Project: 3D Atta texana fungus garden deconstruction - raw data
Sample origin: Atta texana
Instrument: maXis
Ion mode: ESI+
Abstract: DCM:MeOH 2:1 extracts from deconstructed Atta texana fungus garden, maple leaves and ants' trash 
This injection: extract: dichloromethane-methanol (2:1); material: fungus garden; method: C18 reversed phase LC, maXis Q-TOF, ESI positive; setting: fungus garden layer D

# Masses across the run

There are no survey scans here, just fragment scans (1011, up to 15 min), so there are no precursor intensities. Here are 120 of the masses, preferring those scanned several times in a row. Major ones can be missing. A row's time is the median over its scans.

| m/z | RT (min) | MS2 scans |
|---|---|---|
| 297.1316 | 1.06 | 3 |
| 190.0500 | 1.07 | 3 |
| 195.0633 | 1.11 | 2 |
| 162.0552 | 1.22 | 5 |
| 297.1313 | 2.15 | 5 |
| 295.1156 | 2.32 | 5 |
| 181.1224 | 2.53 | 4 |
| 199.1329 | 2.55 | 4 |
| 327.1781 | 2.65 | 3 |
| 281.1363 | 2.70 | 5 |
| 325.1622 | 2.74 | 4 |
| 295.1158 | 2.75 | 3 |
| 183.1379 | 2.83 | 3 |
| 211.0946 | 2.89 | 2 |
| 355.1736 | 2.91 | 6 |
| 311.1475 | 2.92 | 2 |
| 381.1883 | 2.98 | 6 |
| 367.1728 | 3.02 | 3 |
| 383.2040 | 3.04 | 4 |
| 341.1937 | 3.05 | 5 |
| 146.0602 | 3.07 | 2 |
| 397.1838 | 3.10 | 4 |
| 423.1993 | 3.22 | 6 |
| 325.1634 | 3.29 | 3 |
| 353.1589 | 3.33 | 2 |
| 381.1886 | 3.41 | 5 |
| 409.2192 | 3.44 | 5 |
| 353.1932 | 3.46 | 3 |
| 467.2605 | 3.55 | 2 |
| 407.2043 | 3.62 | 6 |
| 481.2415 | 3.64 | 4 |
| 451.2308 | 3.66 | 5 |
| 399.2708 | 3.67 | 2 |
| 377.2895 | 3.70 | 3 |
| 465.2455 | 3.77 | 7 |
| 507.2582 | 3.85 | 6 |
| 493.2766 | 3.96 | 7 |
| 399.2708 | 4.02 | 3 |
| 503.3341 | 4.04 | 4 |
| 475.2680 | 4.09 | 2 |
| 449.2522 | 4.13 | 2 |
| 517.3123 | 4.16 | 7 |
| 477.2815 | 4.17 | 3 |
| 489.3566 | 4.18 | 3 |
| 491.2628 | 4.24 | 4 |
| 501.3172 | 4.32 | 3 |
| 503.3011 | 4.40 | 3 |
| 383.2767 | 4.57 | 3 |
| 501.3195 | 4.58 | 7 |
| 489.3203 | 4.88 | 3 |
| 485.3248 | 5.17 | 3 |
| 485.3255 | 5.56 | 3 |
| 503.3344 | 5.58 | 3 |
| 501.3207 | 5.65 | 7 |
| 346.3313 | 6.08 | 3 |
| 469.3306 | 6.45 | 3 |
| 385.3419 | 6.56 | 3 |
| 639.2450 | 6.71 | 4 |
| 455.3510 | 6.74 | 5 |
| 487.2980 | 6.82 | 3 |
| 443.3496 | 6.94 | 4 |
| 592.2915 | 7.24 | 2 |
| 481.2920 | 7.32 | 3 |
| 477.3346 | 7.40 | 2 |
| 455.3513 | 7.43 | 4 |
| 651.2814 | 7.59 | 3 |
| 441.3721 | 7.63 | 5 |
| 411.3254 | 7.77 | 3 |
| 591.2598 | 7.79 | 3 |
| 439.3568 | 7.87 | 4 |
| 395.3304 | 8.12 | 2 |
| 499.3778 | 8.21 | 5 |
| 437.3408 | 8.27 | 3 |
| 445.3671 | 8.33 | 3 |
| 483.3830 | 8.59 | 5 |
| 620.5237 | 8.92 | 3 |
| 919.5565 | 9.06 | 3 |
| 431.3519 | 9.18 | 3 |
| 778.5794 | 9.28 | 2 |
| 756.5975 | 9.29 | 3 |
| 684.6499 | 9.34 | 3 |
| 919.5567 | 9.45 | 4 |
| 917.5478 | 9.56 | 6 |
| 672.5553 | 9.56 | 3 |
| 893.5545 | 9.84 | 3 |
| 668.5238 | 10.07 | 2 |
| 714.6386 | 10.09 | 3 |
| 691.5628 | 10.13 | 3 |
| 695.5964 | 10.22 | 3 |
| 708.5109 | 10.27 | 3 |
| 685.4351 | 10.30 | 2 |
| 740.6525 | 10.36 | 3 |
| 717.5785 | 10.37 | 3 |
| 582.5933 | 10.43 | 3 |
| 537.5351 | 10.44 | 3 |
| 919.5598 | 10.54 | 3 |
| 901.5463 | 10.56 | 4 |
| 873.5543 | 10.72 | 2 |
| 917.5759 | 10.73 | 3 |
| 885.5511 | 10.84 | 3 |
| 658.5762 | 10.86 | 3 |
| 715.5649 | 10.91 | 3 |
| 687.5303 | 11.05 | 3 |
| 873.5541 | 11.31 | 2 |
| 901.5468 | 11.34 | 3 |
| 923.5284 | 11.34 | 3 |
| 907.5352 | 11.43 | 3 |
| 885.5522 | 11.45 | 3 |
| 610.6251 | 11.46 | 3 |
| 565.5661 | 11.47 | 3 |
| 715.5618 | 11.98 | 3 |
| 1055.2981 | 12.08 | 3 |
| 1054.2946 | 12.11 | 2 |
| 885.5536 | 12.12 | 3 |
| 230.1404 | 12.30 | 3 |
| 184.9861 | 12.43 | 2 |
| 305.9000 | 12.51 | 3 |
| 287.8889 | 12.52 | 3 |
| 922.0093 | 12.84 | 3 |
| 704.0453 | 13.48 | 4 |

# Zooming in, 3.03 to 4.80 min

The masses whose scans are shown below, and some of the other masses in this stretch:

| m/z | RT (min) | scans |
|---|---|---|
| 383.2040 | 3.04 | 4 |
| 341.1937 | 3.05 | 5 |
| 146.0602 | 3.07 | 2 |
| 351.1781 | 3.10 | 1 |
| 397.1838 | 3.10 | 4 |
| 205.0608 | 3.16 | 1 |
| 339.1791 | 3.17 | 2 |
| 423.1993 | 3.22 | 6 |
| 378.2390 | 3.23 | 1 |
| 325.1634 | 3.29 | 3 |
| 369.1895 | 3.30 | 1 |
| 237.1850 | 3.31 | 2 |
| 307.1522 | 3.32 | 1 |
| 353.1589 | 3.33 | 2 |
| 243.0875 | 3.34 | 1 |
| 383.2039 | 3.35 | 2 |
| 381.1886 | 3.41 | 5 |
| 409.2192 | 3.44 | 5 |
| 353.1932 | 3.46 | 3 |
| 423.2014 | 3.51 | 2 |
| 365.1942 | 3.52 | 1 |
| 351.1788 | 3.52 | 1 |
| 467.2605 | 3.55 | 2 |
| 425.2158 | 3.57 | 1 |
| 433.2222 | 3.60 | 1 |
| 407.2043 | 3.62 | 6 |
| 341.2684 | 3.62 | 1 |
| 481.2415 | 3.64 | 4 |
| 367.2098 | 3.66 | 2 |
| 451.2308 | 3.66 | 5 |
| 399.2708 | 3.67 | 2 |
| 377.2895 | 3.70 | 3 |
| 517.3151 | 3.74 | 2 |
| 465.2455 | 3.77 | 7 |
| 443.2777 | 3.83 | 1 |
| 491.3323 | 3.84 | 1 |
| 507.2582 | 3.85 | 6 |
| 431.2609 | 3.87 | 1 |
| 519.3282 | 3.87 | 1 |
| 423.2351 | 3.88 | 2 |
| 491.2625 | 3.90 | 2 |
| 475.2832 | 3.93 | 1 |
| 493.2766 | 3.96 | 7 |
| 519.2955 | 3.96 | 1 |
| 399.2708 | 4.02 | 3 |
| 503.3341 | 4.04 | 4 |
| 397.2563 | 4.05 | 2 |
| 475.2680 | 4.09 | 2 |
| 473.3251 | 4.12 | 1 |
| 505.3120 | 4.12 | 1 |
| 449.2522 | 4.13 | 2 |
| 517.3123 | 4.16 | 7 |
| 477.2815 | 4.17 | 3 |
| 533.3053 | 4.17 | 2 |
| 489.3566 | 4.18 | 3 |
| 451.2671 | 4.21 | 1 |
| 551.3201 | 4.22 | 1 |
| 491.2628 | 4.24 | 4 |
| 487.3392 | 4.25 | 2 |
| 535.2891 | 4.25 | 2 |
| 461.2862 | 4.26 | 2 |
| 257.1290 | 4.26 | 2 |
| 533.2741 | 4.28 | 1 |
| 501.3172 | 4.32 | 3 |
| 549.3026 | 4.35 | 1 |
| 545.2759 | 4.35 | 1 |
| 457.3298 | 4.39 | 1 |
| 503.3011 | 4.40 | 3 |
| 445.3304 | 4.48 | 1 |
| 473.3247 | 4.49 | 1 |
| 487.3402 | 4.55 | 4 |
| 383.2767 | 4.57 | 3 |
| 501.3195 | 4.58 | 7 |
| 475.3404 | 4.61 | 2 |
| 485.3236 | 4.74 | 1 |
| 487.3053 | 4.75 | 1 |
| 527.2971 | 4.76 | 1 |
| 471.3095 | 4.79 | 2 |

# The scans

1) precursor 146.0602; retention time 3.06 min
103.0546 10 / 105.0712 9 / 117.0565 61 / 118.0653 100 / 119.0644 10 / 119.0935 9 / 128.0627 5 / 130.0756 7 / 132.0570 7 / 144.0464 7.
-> Ion formula C9H8NO+; adduct and structure open. Confidence 1.00.
Peak formulas, by exact mass:
  118.0653 C8H8N+ (CO lost)
  117.0565 C8H7N+•
  103.0546 C8H7+ (HNCO lost)

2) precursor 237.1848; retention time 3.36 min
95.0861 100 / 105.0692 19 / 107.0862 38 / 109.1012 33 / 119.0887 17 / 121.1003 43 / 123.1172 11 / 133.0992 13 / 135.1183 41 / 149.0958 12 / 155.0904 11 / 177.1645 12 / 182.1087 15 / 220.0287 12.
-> Ion formula C15H25O2+; adduct and structure open. Confidence 1.00.
Peak formulas, by exact mass:
  177.1645 C13H21+ (C2H4O2 lost)
  149.0958 C10H13O+ (C5H12O lost)
  123.1172 C9H15+
  121.1003 C9H13+
  109.1012 C8H13+
  107.0862 C8H11+
  105.0692 C8H9+
  95.0861 C7H11+

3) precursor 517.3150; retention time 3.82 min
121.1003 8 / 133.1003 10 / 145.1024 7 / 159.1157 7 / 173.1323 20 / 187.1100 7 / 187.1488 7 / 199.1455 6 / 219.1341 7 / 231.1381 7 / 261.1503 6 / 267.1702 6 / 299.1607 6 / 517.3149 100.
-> Ion formula C30H45O7+; adduct and structure open. Confidence 0.94.
Peak formulas, by exact mass:
  517.3149 precursor
  231.1381 C15H19O2+
  187.1488 C14H19+
  173.1323 C13H17+
  159.1157 C12H15+
  121.1003 C9H13+

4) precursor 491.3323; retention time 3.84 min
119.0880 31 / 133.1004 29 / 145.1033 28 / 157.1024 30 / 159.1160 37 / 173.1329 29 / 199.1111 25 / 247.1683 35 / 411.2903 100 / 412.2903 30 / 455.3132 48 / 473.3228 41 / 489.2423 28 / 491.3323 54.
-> Neutral losses: H2O to 473.3228, 2 H2O to 455.3132. By mass alone: 173.1329 C13H17+, 159.1160 C12H15+. No formula scored well. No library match.

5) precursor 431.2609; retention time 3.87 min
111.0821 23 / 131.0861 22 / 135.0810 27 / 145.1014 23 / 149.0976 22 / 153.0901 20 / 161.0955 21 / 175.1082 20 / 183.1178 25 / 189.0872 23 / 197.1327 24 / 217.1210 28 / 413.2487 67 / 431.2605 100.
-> Ion C20H40NaO8+, likely [M+Na]+ of C20H40O8; structure open. This scan alone may not settle the call. Confidence 0.92.
Peak formulas, by exact mass:
  431.2605 precursor
  413.2487 C20H38NaO7+ (H2O lost)
  217.1210 C14H17O2+
  197.1327 C15H17+
  161.0955 C11H13O+
  153.0901 C9H13O2+
  145.1014 C11H13+
  135.0810 C9H11O+
  131.0861 C10H11+

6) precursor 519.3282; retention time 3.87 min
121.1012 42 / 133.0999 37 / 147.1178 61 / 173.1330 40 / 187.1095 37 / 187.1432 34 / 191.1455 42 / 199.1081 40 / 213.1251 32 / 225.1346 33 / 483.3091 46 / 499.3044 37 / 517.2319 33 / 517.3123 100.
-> Ion formula probably C28H48NaO7+.

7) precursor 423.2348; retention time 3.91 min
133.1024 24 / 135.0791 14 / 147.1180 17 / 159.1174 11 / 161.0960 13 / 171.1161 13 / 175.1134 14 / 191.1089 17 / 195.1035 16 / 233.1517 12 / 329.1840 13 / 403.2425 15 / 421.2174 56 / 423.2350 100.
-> Ion formula probably C21H36NaO7+. This scan alone may not settle the call.

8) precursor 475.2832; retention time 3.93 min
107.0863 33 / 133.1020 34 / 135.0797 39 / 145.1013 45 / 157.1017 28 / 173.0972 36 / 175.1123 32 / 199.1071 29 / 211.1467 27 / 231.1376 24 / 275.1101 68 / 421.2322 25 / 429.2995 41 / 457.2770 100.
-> By mass alone: 157.1017 C12H13+, 145.1013 C11H13+. No formula scored well. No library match.

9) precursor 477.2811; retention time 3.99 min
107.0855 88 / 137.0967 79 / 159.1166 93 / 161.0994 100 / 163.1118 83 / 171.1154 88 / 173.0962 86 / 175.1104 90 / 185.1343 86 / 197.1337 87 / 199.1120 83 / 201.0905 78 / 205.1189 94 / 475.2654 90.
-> Ion formula probably C25H42NaO7+.

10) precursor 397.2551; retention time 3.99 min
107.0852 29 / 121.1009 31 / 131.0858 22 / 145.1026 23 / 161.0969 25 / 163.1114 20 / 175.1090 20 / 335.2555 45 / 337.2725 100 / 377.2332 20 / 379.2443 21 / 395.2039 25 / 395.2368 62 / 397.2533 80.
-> Neutral losses: H2O to 379.2443. By mass alone: 131.0858 C10H11+, 121.1009 C9H13+, 107.0852 C8H11+. No formula scored well. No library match.

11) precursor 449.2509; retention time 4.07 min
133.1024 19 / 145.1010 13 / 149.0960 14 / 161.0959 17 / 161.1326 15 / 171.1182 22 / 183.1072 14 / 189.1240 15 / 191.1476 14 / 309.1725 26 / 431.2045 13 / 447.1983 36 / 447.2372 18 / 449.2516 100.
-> Ion formula probably C25H37O7+. This scan alone may not settle the call.

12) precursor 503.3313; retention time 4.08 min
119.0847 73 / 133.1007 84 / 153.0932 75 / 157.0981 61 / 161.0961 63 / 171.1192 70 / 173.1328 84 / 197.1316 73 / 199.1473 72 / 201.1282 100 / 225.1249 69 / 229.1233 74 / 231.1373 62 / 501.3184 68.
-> Ion formula probably C28H48NaO6+. This scan alone may not settle the call. Confidence 0.79.
Peak formulas, by exact mass:
  231.1373 C15H19O2+
  229.1233 C15H17O2+
  225.1249 C14H18NaO+
  201.1282 C14H17O+
  199.1473 C15H19+
  197.1316 C15H17+
  173.1328 C13H17+
  161.0961 C11H13O+
  119.0847 C9H11+

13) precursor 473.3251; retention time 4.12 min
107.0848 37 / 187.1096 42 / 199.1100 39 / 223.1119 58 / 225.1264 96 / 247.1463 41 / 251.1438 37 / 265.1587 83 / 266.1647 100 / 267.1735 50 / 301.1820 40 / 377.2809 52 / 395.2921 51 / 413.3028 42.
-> Ion formula probably C29H45O5+. This scan alone may not settle the call. Confidence 0.85.
Peak formulas, by exact mass:
  413.3028 C27H41O3+ (C2H4O2 lost)
  395.2921 C27H39O2+ (C2H6O3 lost)
  267.1735 C19H23O+
  251.1438 C18H19O+
  225.1264 C16H17O+
  223.1119 C16H15O+
  107.0848 C8H11+

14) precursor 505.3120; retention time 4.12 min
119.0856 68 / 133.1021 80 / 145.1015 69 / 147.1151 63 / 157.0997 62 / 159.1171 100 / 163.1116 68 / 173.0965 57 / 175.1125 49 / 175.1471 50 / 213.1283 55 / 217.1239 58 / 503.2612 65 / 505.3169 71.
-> Ion formula probably C27H46NaO7+. This ion alone may not settle the call. Confidence 0.55.
Peak formulas, by exact mass:
  505.3169 precursor
  213.1283 C15H17O+
  175.1471 C13H19+
  175.1125 C12H15O+
  173.0965 C12H13O+
  163.1116 C11H15O+
  159.1171 C12H15+
  145.1015 C11H13+
  119.0856 C9H11+

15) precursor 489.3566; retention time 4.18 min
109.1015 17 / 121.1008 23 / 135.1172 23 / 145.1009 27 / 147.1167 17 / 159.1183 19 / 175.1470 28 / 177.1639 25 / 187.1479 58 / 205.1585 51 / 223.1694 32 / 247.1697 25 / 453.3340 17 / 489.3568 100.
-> Ion formula C30H49O5+; adduct and structure open. Confidence 1.00. Likely class: Prenol lipids.
Peak formulas, by exact mass:
  489.3568 precursor
  453.3340 C30H45O3+ (2 H2O lost)
  247.1697 C16H23O2+
  223.1694 C14H23O2+
  205.1585 C14H21O+
  187.1479 C14H19+
  177.1639 C13H21+
  175.1470 C13H19+
  147.1167 C11H15+
  145.1009 C11H13+
  135.1172 C10H15+
  121.1008 C9H13+
  109.1015 C8H13+

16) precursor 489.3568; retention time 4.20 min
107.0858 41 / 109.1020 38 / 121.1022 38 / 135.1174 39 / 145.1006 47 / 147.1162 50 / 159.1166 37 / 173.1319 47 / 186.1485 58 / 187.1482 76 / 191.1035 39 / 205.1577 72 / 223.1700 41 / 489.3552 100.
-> Ion formula C30H49O5+; adduct and structure open. Confidence 1.00.
Peak formulas, by exact mass:
  489.3552 precursor
  223.1700 C14H23O2+
  205.1577 C14H21O+
  187.1482 C14H19+
  173.1319 C13H17+
  159.1166 C12H15+
  147.1162 C11H15+
  145.1006 C11H13+
  135.1174 C10H15+
  109.1020 C8H13+
  107.0858 C8H11+

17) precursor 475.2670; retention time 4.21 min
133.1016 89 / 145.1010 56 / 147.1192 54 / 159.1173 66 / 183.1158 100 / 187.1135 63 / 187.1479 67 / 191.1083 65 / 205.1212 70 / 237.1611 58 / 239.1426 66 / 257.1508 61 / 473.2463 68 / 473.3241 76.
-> Ion formula probably C27H39O7+. This scan alone may not settle the call.

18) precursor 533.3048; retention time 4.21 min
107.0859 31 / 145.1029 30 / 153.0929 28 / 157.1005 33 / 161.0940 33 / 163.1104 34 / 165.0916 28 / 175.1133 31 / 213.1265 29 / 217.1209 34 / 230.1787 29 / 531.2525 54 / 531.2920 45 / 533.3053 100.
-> Ion formula probably C28H46NaO8+. This scan alone may not settle the call. Confidence 0.74.
Peak formulas, by exact mass:
  533.3053 precursor
  213.1265 C15H17O+
  165.0916 C10H13O2+
  161.0940 C9H14NaO+
  157.1005 C12H13+
  107.0859 C8H11+

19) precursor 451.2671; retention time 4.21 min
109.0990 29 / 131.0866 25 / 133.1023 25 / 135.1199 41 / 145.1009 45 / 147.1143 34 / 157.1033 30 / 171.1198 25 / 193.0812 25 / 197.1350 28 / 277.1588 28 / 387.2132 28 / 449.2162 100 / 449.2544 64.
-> Ion formula probably C25H39O7+. Some main peaks are unassigned, so the spectrum may be mixed.

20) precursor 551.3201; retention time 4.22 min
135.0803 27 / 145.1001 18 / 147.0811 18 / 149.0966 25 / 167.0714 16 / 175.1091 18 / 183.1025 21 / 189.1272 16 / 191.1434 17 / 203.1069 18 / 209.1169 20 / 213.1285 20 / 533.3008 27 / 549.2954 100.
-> By mass alone: 149.0966 C10H13O+, 135.0803 C9H11O+. No formula scored well. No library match.

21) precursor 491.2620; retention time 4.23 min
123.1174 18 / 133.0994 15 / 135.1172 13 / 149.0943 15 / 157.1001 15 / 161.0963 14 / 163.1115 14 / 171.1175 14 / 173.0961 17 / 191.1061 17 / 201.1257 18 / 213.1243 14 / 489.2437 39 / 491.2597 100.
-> By mass alone: 171.1175 C13H15+, 135.1172 C10H15+, 123.1174 C9H15+. Candidate ion formulas, none certain: C25H40NaO8+ 0.13. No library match.

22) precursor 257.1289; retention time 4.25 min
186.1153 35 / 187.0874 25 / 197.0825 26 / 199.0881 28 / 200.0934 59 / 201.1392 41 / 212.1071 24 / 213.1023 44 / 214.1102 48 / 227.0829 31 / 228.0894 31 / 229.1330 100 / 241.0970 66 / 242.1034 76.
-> Ion formula probably C15H17N2O2+. Confidence 0.82.
Peak formulas, by exact mass:
  241.0970 C14H13N2O2+ (CH4 lost)
  229.1330 C14H17N2O+ (CO lost)
  228.0894 C13H12N2O2+•
  214.1102 C13H14N2O+•
  213.1023 C13H13N2O+ (C2H4O lost)
  212.1071 C14H14NO+ (CH3NO lost)
  201.1392 C13H17N2+ (C2O2 lost)
  200.0934 C12H12N2O+•
  197.0825 C13H11NO+•
  186.1153 C12H14N2+•

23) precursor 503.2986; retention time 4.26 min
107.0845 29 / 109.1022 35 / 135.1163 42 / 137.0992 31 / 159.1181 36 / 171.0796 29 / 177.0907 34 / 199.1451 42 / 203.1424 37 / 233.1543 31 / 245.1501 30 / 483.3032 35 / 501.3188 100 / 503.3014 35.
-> Ion formula probably C29H43O7+.

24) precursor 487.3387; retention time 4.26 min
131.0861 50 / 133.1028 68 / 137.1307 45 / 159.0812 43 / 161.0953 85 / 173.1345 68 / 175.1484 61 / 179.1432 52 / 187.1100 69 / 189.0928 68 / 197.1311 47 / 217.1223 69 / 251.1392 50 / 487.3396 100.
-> Ion formula C30H47O5+; adduct and structure open. This scan alone may not settle the call.

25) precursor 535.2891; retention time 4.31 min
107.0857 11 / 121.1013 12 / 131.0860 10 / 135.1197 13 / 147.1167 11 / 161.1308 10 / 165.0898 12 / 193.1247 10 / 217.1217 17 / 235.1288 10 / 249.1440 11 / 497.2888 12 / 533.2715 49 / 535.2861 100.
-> By mass alone: 147.1167 C11H15+, 131.0860 C10H11+, 121.1013 C9H13+, 107.0857 C8H11+. No formula scored well. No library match.

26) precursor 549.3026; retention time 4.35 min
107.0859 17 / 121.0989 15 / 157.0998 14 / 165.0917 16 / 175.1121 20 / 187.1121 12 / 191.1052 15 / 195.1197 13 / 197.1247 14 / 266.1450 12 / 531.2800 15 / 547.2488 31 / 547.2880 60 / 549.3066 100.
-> By mass alone: 165.0917 C10H13O2+, 107.0859 C8H11+. No formula scored well. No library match.

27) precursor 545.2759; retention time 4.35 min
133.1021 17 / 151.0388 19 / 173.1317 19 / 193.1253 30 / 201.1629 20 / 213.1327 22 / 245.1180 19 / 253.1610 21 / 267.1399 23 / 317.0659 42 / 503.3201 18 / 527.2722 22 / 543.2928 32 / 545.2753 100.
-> Ion formula probably C30H41O9+. This scan alone may not settle the call.

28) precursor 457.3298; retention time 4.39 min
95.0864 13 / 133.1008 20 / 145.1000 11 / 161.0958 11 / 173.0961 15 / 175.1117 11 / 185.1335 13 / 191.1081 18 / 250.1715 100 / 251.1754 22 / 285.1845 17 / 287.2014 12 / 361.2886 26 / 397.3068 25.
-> Ion formula probably C29H45O4+. This scan alone may not settle the call. Confidence 0.86.
Peak formulas, by exact mass:
  361.2886 C27H37+
  287.2014 C19H27O2+
  285.1845 C19H25O2+
  250.1715 C19H22+•
  175.1117 C12H15O+
  173.0961 C12H13O+
  161.0958 C11H13O+
  95.0864 C7H11+

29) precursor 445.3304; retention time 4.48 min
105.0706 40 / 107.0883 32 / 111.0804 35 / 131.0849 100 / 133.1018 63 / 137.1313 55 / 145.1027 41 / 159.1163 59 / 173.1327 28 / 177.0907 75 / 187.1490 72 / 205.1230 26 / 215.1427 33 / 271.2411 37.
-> Tentatively CCC=CCC=CCC=CCC=CCC=CCCCC(=O)OC(CCCCC)CC(=O)O or a related isomer (C28H44O4, [M+H]+). Confidence 0.69.
Peak formulas, by exact mass:
  271.2411 C20H31+
  215.1427 C15H19O+
  205.1230 C13H17O2+
  177.0907 C11H13O2+
  173.1327 C13H17+
  159.1163 C12H15+
  131.0849 C10H11+
  111.0804 C7H11O+
  105.0706 C8H9+
Structure candidates for C28H44O4 [M+H]+, most likely first:
  0.13 CCC=CCC=CCC=CCC=CCC=CCCCC(=O)OC(CCCCC)CC(=O)O
  0.13 CCC=CCC=CCC=CCC=CCC=CCCCCCC(=O)OC(CCC)CC(=O)O
  0.74 not listed

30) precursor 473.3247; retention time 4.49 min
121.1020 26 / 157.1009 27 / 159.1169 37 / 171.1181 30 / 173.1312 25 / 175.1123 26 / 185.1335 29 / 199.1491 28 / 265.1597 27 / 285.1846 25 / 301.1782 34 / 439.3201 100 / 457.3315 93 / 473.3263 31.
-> Ion formula probably C29H45O5+.

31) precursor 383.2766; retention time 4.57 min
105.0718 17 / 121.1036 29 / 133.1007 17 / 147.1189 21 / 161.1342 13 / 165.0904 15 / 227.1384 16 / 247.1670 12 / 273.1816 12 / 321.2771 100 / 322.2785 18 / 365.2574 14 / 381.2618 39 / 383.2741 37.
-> Ion formula probably C20H40NaO5+. This ion alone may not settle the call.

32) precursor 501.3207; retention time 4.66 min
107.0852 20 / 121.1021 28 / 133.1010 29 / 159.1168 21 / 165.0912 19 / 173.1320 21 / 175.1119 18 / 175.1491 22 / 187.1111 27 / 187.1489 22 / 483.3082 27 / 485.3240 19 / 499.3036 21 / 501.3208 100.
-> Ion formula C30H45O6+; adduct and structure open. Confidence 0.99.
Peak formulas, by exact mass:
  501.3208 precursor
  483.3082 C30H43O5+ (H2O lost)
  187.1489 C14H19+
  187.1111 C13H15O+
  175.1119 C12H15O+
  173.1320 C13H17+
  165.0912 C10H13O2+
  159.1168 C12H15+
  107.0852 C8H11+

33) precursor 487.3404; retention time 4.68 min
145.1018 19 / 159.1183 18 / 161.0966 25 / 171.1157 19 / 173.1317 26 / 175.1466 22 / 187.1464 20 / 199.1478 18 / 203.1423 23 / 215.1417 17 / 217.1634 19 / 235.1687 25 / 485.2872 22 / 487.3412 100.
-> Ion formula C30H47O5+; adduct and structure open. Confidence 1.00.
Peak formulas, by exact mass:
  487.3412 precursor
  235.1687 C15H23O2+
  203.1423 C14H19O+
  199.1478 C15H19+
  173.1317 C13H17+
  161.0966 C11H13O+
  145.1018 C11H13+

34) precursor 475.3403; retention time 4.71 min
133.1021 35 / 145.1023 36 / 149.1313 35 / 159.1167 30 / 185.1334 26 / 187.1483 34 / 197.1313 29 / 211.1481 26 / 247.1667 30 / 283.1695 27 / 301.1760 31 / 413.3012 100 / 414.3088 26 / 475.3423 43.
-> Ion formula probably C29H47O5+.

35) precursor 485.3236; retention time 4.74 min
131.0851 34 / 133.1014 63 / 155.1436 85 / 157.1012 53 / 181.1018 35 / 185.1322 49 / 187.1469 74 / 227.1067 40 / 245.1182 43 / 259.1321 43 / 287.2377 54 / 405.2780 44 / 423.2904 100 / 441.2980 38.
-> Ion formula probably C30H45O5+. This scan alone may not settle the call. Confidence 0.65.
Peak formulas, by exact mass:
  441.2980 C28H41O4+ (C2H4O lost)
  423.2904 C28H39O3+ (C2H6O2 lost)
  405.2780 C28H37O2+
  287.2377 C20H31O+
  259.1321 C16H19O3+
  245.1182 C15H17O3+
  227.1067 C15H15O2+
  185.1322 C14H17+
  181.1018 C14H13+
  157.1012 C12H13+
  155.1436 C10H19O+
  131.0851 C10H11+

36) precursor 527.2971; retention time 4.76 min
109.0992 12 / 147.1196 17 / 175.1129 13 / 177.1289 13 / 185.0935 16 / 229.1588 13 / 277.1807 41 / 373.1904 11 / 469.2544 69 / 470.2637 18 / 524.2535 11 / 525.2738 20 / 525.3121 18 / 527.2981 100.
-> Ion formula probably C29H44NaO7+. Confidence 0.86.
Peak formulas, by exact mass:
  527.2981 precursor
  469.2544 C26H38NaO6+ (C3H6O lost)
  277.1807 C17H25O3+
  229.1588 C16H21O+
  185.0935 C11H14NaO+

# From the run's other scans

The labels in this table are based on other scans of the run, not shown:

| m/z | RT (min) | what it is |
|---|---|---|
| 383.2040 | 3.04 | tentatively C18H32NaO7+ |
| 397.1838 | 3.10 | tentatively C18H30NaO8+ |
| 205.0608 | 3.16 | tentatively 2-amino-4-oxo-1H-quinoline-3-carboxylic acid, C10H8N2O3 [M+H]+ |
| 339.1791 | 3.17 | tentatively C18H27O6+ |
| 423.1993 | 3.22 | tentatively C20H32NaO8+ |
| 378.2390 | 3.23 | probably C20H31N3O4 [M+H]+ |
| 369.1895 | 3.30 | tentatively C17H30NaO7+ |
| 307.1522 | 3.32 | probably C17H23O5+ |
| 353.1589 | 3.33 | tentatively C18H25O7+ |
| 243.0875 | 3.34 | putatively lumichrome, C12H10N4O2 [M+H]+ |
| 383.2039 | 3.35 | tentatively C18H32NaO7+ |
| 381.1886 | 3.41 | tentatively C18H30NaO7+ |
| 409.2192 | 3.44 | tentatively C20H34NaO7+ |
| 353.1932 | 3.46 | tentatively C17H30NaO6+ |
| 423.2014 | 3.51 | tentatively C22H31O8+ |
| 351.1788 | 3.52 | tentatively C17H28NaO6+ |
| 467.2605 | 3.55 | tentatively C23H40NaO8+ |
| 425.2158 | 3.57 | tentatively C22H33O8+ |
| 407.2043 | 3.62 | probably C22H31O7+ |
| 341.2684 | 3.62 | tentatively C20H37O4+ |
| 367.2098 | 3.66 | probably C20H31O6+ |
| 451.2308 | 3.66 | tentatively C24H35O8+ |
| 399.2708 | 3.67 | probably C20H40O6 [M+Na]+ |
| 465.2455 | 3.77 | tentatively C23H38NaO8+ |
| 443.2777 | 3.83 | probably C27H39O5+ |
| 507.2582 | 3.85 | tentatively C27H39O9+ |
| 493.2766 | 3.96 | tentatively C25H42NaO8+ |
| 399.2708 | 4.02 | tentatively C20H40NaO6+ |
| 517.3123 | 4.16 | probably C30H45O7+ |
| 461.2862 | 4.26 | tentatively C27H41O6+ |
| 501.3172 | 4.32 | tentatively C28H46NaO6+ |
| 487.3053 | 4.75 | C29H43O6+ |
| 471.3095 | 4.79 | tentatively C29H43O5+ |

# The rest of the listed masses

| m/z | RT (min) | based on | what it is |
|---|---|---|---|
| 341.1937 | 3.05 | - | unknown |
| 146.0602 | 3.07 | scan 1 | C9H8NO+ |
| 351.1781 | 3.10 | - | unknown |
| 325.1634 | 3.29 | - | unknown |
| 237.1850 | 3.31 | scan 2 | C15H25O2+ |
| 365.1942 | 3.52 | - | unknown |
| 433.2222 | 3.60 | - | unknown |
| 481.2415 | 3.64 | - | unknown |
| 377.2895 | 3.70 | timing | probably [M+H]+ of the molecule that gives 399.2708 (C20H40O6) |
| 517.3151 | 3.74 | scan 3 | C30H45O7+ |
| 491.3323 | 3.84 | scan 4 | unknown |
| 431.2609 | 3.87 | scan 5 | probably C20H40O8 [M+Na]+ |
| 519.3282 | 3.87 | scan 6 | tentatively C28H48NaO7+ |
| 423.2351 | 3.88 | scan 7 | tentatively C21H36NaO7+ |
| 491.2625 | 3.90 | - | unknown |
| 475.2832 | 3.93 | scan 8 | unknown |
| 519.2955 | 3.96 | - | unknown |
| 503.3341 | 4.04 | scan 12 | tentatively C28H48NaO6+ |
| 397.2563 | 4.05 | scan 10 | unknown |
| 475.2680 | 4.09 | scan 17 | tentatively C27H39O7+ |
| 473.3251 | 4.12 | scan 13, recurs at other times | tentatively C29H45O5+ (perhaps background, or a peak's tail) |
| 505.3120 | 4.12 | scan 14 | tentatively C27H46NaO7+ |
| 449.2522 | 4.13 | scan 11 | tentatively C25H37O7+ |
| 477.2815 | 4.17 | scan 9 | tentatively C25H42NaO7+ |
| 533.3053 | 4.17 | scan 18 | tentatively C28H46NaO8+ |
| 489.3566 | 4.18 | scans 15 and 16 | C30H49O5+ |
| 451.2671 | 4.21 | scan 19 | tentatively C25H39O7+ (the spectrum may be mixed) |
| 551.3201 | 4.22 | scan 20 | unknown |
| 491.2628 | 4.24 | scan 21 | unknown |
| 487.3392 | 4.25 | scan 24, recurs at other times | probably C30H47O5+ (perhaps background, or a peak's tail) |
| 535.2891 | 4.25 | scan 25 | unknown |
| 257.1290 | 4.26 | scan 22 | tentatively C15H17N2O2+ |
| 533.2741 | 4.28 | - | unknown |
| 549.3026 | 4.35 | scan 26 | unknown |
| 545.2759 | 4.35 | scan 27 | tentatively C30H41O9+ |
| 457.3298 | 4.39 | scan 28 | tentatively C29H45O4+ |
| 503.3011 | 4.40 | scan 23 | tentatively C29H43O7+ |
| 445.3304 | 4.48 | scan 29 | tentatively CCC=CCC=CCC=CCC=CCC=CCCCC(=O)OC(CCCCC)CC(=O)O or an isomer, C28H44O4 [M+H]+ |
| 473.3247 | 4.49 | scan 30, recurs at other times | tentatively C29H45O5+ (perhaps background, or a peak's tail) |
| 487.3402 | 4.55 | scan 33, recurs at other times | C30H47O5+ (perhaps background, or a peak's tail) |
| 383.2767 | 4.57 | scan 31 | tentatively C20H40NaO5+ |
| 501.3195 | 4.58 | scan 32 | C30H45O6+ |
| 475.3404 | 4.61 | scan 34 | tentatively C29H47O5+ |
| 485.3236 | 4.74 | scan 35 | tentatively C30H45O5+ |
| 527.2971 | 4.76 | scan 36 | tentatively C29H44NaO7+ |

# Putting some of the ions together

- At 3.67 min, 2 masses probably come from one molecule, C20H40O6: 399.2708 [M+Na]+ and 377.2895 [M+H]+.